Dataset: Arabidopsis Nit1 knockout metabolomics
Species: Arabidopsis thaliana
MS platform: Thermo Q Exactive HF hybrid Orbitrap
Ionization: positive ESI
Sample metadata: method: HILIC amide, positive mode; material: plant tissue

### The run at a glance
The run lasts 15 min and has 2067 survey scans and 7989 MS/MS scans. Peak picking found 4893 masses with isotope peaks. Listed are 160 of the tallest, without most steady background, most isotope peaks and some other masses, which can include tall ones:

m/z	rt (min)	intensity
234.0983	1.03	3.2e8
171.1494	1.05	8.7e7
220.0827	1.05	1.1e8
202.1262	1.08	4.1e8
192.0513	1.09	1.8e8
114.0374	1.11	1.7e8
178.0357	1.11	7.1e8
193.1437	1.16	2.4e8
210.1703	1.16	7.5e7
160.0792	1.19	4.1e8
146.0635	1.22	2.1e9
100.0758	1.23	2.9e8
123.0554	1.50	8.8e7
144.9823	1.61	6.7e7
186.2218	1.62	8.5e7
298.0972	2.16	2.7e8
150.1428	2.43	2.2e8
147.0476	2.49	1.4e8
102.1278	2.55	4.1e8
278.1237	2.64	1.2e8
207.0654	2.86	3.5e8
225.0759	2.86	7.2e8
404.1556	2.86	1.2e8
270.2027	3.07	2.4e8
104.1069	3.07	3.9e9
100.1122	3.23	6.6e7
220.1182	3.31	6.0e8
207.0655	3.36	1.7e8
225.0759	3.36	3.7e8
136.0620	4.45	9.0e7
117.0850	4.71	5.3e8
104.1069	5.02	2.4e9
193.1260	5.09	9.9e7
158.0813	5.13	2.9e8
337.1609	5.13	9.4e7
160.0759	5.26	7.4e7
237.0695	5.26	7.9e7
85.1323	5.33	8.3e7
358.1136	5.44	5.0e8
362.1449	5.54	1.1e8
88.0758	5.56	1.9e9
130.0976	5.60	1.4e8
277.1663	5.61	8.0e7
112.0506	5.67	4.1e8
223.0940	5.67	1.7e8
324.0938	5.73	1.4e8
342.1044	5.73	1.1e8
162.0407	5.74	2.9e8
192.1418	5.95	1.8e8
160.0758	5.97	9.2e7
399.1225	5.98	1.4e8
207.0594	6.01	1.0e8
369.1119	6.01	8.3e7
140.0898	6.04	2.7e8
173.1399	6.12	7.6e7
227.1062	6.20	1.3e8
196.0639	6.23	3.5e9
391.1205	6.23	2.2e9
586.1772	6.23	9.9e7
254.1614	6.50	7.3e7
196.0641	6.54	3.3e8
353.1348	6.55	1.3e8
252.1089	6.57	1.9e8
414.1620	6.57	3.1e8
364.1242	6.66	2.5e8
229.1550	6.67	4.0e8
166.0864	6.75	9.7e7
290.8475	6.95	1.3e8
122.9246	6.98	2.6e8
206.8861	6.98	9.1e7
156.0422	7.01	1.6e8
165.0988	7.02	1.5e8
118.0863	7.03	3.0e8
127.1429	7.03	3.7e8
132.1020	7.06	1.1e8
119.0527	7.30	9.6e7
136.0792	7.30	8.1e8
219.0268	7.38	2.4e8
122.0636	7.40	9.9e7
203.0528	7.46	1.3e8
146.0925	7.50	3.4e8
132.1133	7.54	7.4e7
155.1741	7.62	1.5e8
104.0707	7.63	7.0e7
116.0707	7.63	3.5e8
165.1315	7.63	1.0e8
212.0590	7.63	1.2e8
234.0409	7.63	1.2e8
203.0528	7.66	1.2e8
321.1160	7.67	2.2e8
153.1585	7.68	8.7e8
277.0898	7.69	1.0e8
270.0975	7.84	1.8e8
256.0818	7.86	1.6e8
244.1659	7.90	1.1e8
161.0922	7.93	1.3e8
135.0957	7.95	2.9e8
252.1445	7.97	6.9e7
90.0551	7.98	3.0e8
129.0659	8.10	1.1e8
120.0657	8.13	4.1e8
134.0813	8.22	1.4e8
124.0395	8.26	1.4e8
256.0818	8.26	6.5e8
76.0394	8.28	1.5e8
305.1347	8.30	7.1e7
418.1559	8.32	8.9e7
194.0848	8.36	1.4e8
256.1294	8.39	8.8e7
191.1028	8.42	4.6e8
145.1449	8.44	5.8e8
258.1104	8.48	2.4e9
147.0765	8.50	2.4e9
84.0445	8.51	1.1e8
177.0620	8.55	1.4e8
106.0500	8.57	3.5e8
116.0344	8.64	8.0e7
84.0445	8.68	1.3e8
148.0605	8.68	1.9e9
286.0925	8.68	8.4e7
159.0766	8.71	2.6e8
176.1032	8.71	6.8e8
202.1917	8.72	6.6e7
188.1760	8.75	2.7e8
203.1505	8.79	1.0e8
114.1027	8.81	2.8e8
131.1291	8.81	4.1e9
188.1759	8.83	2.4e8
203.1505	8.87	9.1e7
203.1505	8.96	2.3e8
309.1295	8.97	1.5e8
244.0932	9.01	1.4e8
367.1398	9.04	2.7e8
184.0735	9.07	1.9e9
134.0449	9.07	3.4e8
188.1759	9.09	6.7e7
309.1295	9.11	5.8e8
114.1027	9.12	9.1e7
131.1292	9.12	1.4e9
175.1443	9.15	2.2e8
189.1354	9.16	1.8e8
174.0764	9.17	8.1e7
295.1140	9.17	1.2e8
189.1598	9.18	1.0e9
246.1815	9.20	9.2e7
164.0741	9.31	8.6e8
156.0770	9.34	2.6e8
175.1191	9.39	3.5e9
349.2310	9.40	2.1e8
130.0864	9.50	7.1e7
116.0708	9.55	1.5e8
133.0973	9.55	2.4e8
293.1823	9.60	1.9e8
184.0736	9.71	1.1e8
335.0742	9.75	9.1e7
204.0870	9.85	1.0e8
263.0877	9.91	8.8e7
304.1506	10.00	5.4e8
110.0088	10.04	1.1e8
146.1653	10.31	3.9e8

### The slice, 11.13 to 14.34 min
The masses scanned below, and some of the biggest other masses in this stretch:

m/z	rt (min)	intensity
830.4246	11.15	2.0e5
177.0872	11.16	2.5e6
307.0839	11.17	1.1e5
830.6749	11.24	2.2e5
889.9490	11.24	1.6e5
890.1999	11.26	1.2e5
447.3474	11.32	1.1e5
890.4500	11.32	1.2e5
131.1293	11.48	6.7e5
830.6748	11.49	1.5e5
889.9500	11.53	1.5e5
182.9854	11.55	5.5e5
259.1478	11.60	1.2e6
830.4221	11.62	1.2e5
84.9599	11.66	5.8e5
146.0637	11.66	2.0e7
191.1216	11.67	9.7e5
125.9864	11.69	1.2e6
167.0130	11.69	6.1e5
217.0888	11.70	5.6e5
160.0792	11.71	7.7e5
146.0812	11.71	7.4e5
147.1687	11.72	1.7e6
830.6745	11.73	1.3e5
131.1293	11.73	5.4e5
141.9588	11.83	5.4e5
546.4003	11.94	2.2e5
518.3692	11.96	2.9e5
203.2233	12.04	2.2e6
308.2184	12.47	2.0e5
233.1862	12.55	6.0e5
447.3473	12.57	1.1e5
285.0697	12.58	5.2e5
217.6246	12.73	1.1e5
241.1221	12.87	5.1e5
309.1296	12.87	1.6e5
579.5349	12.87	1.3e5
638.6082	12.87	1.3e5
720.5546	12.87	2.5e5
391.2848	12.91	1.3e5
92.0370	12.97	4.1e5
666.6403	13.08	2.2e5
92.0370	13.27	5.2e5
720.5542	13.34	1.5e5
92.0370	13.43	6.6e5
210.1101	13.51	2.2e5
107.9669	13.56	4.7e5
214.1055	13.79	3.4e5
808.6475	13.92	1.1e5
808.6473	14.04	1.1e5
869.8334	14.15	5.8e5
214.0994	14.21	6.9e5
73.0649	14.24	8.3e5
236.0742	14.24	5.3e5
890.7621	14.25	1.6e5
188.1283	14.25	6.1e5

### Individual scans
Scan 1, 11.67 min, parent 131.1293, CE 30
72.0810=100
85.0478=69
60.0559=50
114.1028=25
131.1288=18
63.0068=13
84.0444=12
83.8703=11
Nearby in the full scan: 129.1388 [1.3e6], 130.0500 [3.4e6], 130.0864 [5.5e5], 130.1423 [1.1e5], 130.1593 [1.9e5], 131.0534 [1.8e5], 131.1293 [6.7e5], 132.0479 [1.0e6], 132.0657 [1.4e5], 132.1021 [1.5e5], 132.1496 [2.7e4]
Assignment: Tentatively Agmatine, N=C(N)NCCCCN (C5H14N4, [M+H]+). Likely class: Organonitrogen compounds.
Possible structures for C5H14N4 [M+H]+ (probability):
Agmatine, N=C(N)NCCCCN: 0.69
none of these: 0.31
Fragment ions:
m/z 72.0810 C4H10N+ (CH5N3 lost)
m/z 114.1028 C5H12N3+ (NH3 lost)
m/z 131.1288 C5H15N4+ (precursor)

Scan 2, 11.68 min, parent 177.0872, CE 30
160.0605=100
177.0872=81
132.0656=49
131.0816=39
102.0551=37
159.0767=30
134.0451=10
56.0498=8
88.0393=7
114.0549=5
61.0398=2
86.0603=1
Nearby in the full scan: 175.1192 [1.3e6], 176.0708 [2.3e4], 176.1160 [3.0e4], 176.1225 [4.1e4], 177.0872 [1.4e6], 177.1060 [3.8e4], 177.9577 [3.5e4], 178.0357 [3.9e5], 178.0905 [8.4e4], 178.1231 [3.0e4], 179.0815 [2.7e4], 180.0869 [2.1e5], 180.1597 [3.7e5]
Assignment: Likely 2-[2-aminoethyl(carboxymethyl)amino]acetic acid, NCCN(CC(=O)O)CC(=O)O (C6H12N2O4, [M+H]+). Likely class: Carboxylic acids and derivatives.
Possible structures for C6H12N2O4 [M+H]+ (probability):
2-[2-aminoethyl(carboxymethyl)amino]acetic acid, NCCN(CC(=O)O)CC(=O)O: 0.71
Ethylenediaminediacetic acid, O=C(O)CNCCNCC(=O)O: 0.04
none of these: 0.25
Fragment ions:
m/z 56.0498 C3H6N+
m/z 88.0393 C3H6NO2+ (C3H7NO2 lost)
m/z 102.0551 C4H8NO2+ (C2H5NO2 lost)
m/z 114.0549 C5H8NO2+ (CH5NO2 lost)
m/z 131.0816 C5H11N2O2+ (CH2O2 lost)
m/z 132.0656 C5H10NO3+ (CH3NO lost)
m/z 134.0451 C4H8NO4+ (C2H5N lost)
m/z 159.0767 C6H11N2O3+ (H2O lost)
m/z 160.0605 C6H10NO4+ (NH3 lost)
m/z 177.0872 C6H13N2O4+ (precursor)

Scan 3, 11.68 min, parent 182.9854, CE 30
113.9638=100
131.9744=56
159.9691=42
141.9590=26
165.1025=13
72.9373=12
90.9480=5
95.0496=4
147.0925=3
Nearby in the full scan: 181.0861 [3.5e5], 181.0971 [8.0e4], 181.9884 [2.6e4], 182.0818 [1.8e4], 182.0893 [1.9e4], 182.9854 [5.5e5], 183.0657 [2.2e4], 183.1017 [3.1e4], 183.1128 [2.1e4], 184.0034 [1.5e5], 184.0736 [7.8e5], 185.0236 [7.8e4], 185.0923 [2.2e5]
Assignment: Likely inorganic or metal-containing ion.

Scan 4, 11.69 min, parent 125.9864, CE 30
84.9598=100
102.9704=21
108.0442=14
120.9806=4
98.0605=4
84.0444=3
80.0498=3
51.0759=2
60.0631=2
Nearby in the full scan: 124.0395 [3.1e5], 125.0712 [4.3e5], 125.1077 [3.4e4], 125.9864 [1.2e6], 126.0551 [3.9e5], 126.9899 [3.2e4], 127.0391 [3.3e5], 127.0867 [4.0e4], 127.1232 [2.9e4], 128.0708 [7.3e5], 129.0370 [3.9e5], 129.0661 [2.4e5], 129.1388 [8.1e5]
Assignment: Probably not a sample metabolite as such: calcium adduct ion, CaC3H4NO2+.

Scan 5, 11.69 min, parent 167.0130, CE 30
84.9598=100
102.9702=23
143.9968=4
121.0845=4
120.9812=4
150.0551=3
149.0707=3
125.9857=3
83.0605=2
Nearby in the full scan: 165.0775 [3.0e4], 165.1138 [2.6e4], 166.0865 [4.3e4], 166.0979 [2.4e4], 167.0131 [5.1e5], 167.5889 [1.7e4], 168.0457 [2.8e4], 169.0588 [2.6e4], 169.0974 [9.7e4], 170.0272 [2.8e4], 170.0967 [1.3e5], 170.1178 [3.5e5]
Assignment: Likely inorganic or metal-containing ion.

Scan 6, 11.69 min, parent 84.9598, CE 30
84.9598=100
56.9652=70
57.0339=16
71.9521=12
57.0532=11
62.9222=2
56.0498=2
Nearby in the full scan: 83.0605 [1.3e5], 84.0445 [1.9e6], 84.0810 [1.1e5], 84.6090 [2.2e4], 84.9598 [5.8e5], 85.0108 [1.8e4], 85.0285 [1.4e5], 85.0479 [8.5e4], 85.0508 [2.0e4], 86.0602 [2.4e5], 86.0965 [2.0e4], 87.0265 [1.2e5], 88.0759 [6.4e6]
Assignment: Likely inorganic or metal-containing ion.

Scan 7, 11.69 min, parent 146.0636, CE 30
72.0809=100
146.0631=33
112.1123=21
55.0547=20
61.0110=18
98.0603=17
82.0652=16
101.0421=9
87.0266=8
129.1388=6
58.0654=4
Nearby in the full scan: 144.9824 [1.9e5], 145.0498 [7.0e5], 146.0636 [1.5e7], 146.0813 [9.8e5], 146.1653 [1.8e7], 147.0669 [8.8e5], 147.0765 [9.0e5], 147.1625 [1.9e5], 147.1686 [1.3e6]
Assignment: Likely formula C6H11NOS ([M+H]+, ion C6H12NOS+). Likely class: Sulfoxides. The spectrum may be mixed.
Possible structures for C6H11NOS [M+H]+ (probability):
5-methylsulfinylpentyl nitrile, C[S+]([O-])CCCCC#N: 0.54
none of these: 0.46
Fragment ions:
m/z 55.0547 C4H7+ (C2H5NOS lost)
m/z 58.0654 C3H8N+ (C3H4OS lost)
m/z 61.0110 C2H5S+ (C4H7NO lost)
m/z 72.0809 C4H10N+ (C2H2OS lost)
m/z 82.0652 C5H8N+ (CH4OS lost)
m/z 87.0266 C4H7S+ (C2H5NO lost)
m/z 98.0603 C5H8NO+ (CH4S lost)
m/z 101.0421 C5H9S+ (CH3NO lost)
m/z 146.0631 C6H12NOS+ (precursor)

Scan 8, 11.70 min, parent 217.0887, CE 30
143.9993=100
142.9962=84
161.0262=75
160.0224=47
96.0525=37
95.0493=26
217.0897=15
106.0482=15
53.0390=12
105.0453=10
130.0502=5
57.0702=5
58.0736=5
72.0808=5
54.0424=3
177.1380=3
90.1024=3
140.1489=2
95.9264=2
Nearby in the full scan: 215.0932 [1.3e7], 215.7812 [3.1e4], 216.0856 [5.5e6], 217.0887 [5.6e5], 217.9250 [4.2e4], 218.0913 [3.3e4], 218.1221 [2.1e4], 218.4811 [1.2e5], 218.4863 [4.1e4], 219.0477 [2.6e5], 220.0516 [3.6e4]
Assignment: Probably not a sample metabolite as such: magnesium adduct ion, MgC4H16N3O4Na+.

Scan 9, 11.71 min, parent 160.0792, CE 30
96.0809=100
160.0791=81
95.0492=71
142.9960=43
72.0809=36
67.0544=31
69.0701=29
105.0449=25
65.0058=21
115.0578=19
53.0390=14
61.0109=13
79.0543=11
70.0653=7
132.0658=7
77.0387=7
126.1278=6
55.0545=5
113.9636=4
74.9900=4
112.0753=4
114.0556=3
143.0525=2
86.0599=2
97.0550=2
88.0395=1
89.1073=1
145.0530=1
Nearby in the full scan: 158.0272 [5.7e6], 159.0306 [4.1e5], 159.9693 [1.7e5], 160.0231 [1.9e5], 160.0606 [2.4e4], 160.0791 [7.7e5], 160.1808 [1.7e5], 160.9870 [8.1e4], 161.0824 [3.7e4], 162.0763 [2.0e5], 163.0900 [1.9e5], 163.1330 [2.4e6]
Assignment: Tentatively 6-methylsulfinylhexanenitrile, C[S+]([O-])CCCCCC#N (C7H13NOS, [M+H]+).
Possible structures for C7H13NOS [M+H]+ (probability):
6-methylsulfinylhexanenitrile, C[S+]([O-])CCCCCC#N: 0.51
6-(methylthio)hexanenitrile oxide, CSCCCCCC#[N+][O-]: 0.07
none of these: 0.42
Fragment ions:
m/z 53.0390 C4H5+
m/z 55.0545 C4H7+
m/z 61.0109 C2H5S+ (C5H9NO lost)
m/z 65.0058 CH5OS+ (C6H9N lost)
m/z 67.0544 C5H7+ (C2H7NOS lost)
m/z 69.0701 C5H9+ (C2H5NOS lost)
m/z 70.0653 C4H8N+ (C3H6OS lost)
m/z 72.0809 C4H10N+ (C3H4OS lost)
m/z 77.0387 C6H5+
m/z 79.0543 C6H7+
m/z 95.0492 C6H7O+
m/z 96.0809 C6H10N+ (CH4OS lost)
m/z 115.0578 C6H11S+ (CH3NO lost)
m/z 160.0791 C7H14NOS+ (precursor)

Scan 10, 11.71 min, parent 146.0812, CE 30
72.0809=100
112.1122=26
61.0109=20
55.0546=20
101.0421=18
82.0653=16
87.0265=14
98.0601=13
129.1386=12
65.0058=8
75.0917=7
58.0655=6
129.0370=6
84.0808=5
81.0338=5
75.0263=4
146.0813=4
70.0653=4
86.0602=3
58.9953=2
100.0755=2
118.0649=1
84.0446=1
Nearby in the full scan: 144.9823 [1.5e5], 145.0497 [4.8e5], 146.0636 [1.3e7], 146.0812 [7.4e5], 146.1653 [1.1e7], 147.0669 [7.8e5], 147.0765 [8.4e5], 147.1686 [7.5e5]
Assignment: Likely formula C6H11NO3 ([M+H]+, ion C6H12NO3+). Likely class: Carboxylic acids and derivatives. The spectrum may be mixed.
Possible structures for C6H11NO3 [M+H]+ (probability):
2-formamido-3-methylbutanoic acid, CC(C)C(NC=O)C(=O)O: 0.07
3-amino-4-methyl-2-oxopentanoic acid, CC(C)C(N)C(=O)C(=O)O: 0.05
N-Isobutyrylglycine, CC(C)C(=O)NCC(=O)O: 0.04
none of these: 0.84
Fragment ions:
m/z 55.0546 C4H7+ (C2H5NO3 lost)
m/z 58.0655 C3H8N+ (C3H4O3 lost)
m/z 72.0809 C4H10N+ (C2H2O3 lost)
m/z 81.0338 C5H5O+
m/z 82.0653 C5H8N+ (CH2O2 + H2O lost)
m/z 84.0808 C5H10N+ (CH2O3 lost)
m/z 98.0601 C5H8NO+ (CH4O2 lost)
m/z 146.0813 C6H12NO3+ (precursor)

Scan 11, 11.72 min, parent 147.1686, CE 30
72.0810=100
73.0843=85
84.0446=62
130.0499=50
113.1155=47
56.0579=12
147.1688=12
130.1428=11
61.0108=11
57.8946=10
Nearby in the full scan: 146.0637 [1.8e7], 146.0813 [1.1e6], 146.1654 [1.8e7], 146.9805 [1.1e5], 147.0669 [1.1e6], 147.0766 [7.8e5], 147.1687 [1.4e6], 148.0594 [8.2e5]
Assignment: The ion is C7H20N3+. The selected precursor is its M+1 isotope peak. The spectrum may be mixed.

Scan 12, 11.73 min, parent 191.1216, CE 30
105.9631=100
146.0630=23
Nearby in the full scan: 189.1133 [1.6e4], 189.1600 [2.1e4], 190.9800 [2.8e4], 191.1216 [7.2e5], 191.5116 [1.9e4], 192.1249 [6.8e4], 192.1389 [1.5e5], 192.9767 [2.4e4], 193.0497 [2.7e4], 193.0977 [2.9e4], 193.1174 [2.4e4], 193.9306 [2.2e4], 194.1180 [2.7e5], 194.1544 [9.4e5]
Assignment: Likely inorganic or metal-containing ion. This scan alone may not settle the call.

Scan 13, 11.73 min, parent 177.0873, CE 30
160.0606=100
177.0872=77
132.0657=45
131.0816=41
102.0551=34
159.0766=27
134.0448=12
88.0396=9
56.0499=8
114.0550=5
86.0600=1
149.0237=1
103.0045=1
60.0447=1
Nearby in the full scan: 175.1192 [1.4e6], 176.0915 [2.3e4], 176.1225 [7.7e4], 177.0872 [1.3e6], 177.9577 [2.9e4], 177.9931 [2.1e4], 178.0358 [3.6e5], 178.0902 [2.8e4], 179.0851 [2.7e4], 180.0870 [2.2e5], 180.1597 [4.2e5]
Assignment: Likely 2-[2-aminoethyl(carboxymethyl)amino]acetic acid, NCCN(CC(=O)O)CC(=O)O (C6H12N2O4, [M+H]+). Likely class: Carboxylic acids and derivatives.
Possible structures for C6H12N2O4 [M+H]+ (probability):
2-[2-aminoethyl(carboxymethyl)amino]acetic acid, NCCN(CC(=O)O)CC(=O)O: 0.71
Ethylenediaminediacetic acid, O=C(O)CNCCNCC(=O)O: 0.04
none of these: 0.25
Fragment ions:
m/z 56.0499 C3H6N+
m/z 88.0396 C3H6NO2+ (C3H7NO2 lost)
m/z 102.0551 C4H8NO2+ (C2H5NO2 lost)
m/z 114.0550 C5H8NO2+ (CH5NO2 lost)
m/z 131.0816 C5H11N2O2+ (CH2O2 lost)
m/z 132.0657 C5H10NO3+ (CH3NO lost)
m/z 134.0448 C4H8NO4+ (C2H5N lost)
m/z 159.0766 C6H11N2O3+ (H2O lost)
m/z 160.0606 C6H10NO4+ (NH3 lost)
m/z 177.0872 C6H13N2O4+ (precursor)

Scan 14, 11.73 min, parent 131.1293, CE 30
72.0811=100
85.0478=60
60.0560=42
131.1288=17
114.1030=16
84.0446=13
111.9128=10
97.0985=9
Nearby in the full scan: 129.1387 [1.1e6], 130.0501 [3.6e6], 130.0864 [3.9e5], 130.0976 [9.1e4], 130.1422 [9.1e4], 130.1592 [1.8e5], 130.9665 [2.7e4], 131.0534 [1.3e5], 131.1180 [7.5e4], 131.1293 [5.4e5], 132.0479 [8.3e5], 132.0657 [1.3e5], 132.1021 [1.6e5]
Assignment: Tentatively Agmatine, N=C(N)NCCCCN (C5H14N4, [M+H]+). Likely class: Organonitrogen compounds.
Possible structures for C5H14N4 [M+H]+ (probability):
Agmatine, N=C(N)NCCCCN: 0.69
none of these: 0.31
Fragment ions:
m/z 72.0811 C4H10N+ (CH5N3 lost)
m/z 114.1030 C5H12N3+ (NH3 lost)
m/z 131.1288 C5H15N4+ (precursor)

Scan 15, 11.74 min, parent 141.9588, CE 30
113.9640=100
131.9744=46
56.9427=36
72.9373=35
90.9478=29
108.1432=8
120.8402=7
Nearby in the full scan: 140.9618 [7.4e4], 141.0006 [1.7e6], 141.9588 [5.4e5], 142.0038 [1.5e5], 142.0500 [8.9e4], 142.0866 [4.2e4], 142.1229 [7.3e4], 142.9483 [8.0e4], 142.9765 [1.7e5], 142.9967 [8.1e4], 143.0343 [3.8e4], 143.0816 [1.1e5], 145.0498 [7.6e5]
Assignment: Likely inorganic or metal-containing ion.

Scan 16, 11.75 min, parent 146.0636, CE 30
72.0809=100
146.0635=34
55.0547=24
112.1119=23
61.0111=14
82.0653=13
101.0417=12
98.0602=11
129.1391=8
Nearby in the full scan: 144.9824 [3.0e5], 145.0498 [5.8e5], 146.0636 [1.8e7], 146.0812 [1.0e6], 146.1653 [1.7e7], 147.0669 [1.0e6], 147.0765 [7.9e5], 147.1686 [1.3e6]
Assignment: Likely formula C6H11NOS ([M+H]+, ion C6H12NOS+). Likely class: Sulfoxides. The spectrum may be mixed.
Possible structures for C6H11NOS [M+H]+ (probability):
5-methylsulfinylpentyl nitrile, C[S+]([O-])CCCCC#N: 0.53
none of these: 0.47
Fragment ions:
m/z 55.0547 C4H7+ (C2H5NOS lost)
m/z 61.0111 C2H5S+ (C4H7NO lost)
m/z 72.0809 C4H10N+ (C2H2OS lost)
m/z 82.0653 C5H8N+ (CH4OS lost)
m/z 98.0602 C5H8NO+ (CH4S lost)
m/z 101.0417 C5H9S+ (CH3NO lost)
m/z 146.0635 C6H12NOS+ (precursor)

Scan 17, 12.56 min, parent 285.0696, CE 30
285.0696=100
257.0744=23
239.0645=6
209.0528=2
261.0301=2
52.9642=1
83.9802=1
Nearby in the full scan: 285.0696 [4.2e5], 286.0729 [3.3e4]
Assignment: Likely formula C9H14N2O7 ([M+Na]+, ion C9H14N2NaO7+). Likely class: Carboxylic acids and derivatives. Another ion of the same compound would help confirm this.
Fragment ions:
m/z 209.0528 C7H10N2NaO4+ (C2H4O3 lost)
m/z 239.0645 C8H12N2NaO5+ (CH2O2 lost)
m/z 257.0744 C8H14N2NaO6+ (CO lost)
m/z 285.0696 C9H14N2NaO7+ (precursor)

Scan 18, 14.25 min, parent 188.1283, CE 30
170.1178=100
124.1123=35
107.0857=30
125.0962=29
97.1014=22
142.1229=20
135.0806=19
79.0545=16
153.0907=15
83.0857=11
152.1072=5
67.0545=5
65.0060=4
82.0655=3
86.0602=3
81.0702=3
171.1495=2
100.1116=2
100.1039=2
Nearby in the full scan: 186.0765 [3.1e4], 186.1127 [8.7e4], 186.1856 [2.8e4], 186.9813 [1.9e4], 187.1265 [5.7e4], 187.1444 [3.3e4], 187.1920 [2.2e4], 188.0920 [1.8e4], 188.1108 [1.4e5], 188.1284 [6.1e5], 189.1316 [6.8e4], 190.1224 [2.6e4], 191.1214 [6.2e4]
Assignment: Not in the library, but it fragments like Azelaic acid (O=C(O)CCCCCCCC(=O)O) offset by -0.9840 = +HN -O. That gives C9H17NO3 ([M+H]+). The scaffold is a hypothesis.
Fragment ions:
m/z 67.0545 C5H7+
m/z 79.0545 C6H7+
m/z 81.0702 C6H9+
m/z 82.0655 C5H8N+
m/z 83.0857 C6H11+
m/z 97.1014 C7H13+ (C2H5NO3 lost)
m/z 107.0857 C8H11+
m/z 124.1123 C8H14N+ (CH2O2 + H2O lost)
m/z 125.0962 C8H13O+ (CH5NO2 lost)
m/z 135.0806 C9H11O+ (2 H2O + NH3 lost)
m/z 142.1229 C8H16NO+ (CH2O2 lost)
m/z 152.1072 C9H14NO+ (2 H2O lost)
m/z 153.0907 C9H13O2+ (H2O + NH3 lost)
m/z 170.1178 C9H16NO2+ (H2O lost)

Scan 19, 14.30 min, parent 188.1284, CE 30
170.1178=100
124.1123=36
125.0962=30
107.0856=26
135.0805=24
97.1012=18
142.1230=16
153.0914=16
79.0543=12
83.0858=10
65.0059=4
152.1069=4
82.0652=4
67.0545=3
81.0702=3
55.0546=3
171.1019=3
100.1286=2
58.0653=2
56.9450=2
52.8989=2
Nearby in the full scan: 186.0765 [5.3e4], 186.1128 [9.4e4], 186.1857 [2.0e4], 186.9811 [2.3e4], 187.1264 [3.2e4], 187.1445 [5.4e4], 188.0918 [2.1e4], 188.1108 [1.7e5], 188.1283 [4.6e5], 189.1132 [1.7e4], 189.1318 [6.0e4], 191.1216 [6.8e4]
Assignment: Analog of Azelaic acid (O=C(O)CCCCCCCC(=O)O); mass difference -0.9840, +HN -O. Ion C9H18NO3+, neutral C9H17NO3. The formula is firmer than the structure.
Fragment ions:
m/z 55.0546 C4H7+
m/z 67.0545 C5H7+
m/z 79.0543 C6H7+
m/z 81.0702 C6H9+
m/z 82.0652 C5H8N+
m/z 83.0858 C6H11+
m/z 97.1012 C7H13+ (C2H5NO3 lost)
m/z 107.0856 C8H11+
m/z 124.1123 C8H14N+ (CH2O2 + H2O lost)
m/z 125.0962 C8H13O+ (CH5NO2 lost)
m/z 135.0805 C9H11O+ (2 H2O + NH3 lost)
m/z 142.1230 C8H16NO+ (CH2O2 lost)
m/z 152.1069 C9H14NO+ (2 H2O lost)
m/z 153.0914 C9H13O2+ (H2O + NH3 lost)
m/z 170.1178 C9H16NO2+ (H2O lost)
m/z 171.1019 C9H15O3+ (NH3 lost)

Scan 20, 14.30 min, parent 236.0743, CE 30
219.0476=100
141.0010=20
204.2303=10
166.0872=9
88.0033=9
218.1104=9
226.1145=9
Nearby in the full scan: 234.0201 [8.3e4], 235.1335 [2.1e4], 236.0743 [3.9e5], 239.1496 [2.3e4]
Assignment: The ion is C12H14NO2S+.
Fragment ions:
m/z 141.0010 C6H5O2S+ (C6H9N lost)
m/z 166.0872 C9H12NO2+ (C3H2S lost)
m/z 219.0476 C12H11O2S+ (NH3 lost)

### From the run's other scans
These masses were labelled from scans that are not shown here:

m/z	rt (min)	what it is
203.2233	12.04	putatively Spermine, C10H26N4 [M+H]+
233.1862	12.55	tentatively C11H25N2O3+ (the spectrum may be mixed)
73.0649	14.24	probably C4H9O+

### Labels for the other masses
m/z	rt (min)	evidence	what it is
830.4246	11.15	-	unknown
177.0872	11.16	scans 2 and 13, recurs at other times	likely 2-[2-aminoethyl(carboxymethyl)amino]acetic acid, C6H12N2O4 [M+H]+, usually a lab contaminant (perhaps background, or a peak's tail)
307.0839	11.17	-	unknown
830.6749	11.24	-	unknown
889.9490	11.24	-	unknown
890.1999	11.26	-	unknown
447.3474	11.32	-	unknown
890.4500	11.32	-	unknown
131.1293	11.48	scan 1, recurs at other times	tentatively Agmatine, C5H14N4 [M+H]+ (perhaps background, or a peak's tail)
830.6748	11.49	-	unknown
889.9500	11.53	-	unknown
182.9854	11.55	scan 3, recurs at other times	probably an inorganic or metal-containing ion (perhaps background, or a peak's tail)
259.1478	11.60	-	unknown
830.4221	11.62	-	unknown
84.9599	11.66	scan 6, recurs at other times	probably an inorganic or metal-containing ion (perhaps background, or a peak's tail)
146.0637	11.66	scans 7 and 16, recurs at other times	probably C6H11NOS [M+H]+ (the spectrum may be mixed) (perhaps background, or a peak's tail)
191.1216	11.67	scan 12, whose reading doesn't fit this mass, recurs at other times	unknown (perhaps background, or a peak's tail)
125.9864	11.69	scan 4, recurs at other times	probably a calcium adduct ion (perhaps background, or a peak's tail)
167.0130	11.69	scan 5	probably an inorganic or metal-containing ion
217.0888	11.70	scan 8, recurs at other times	probably a magnesium adduct ion (perhaps background, or a peak's tail)
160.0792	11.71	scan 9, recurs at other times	tentatively 6-methylsulfinylhexanenitrile, C7H13NOS [M+H]+ (perhaps background, or a peak's tail)
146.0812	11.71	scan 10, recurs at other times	probably C6H11NO3 [M+H]+ (the spectrum may be mixed) (perhaps background, or a peak's tail)
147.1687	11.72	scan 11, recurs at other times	perhaps an isotope peak of C7H20N3+ (perhaps background, or a peak's tail)
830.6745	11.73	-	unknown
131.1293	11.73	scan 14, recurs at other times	tentatively Agmatine, C5H14N4 [M+H]+ (perhaps background, or a peak's tail)
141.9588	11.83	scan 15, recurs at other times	probably an inorganic or metal-containing ion (perhaps background, or a peak's tail)
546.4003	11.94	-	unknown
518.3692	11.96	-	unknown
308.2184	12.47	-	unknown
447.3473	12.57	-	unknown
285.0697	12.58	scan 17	probably C9H14N2O7 [M+Na]+
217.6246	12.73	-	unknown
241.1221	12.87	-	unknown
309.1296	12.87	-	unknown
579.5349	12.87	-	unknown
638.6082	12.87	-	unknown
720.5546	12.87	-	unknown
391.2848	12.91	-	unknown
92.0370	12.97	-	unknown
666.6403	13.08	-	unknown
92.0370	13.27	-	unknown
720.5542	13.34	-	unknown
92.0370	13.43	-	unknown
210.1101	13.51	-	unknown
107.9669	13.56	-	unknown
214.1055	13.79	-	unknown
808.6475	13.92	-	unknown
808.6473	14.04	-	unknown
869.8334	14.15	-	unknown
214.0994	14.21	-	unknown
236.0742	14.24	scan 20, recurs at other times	C12H14NO2S+ (perhaps background, or a peak's tail)
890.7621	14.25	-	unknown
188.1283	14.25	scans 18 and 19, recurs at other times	probably C9H17NO3 [M+H]+ (perhaps background, or a peak's tail)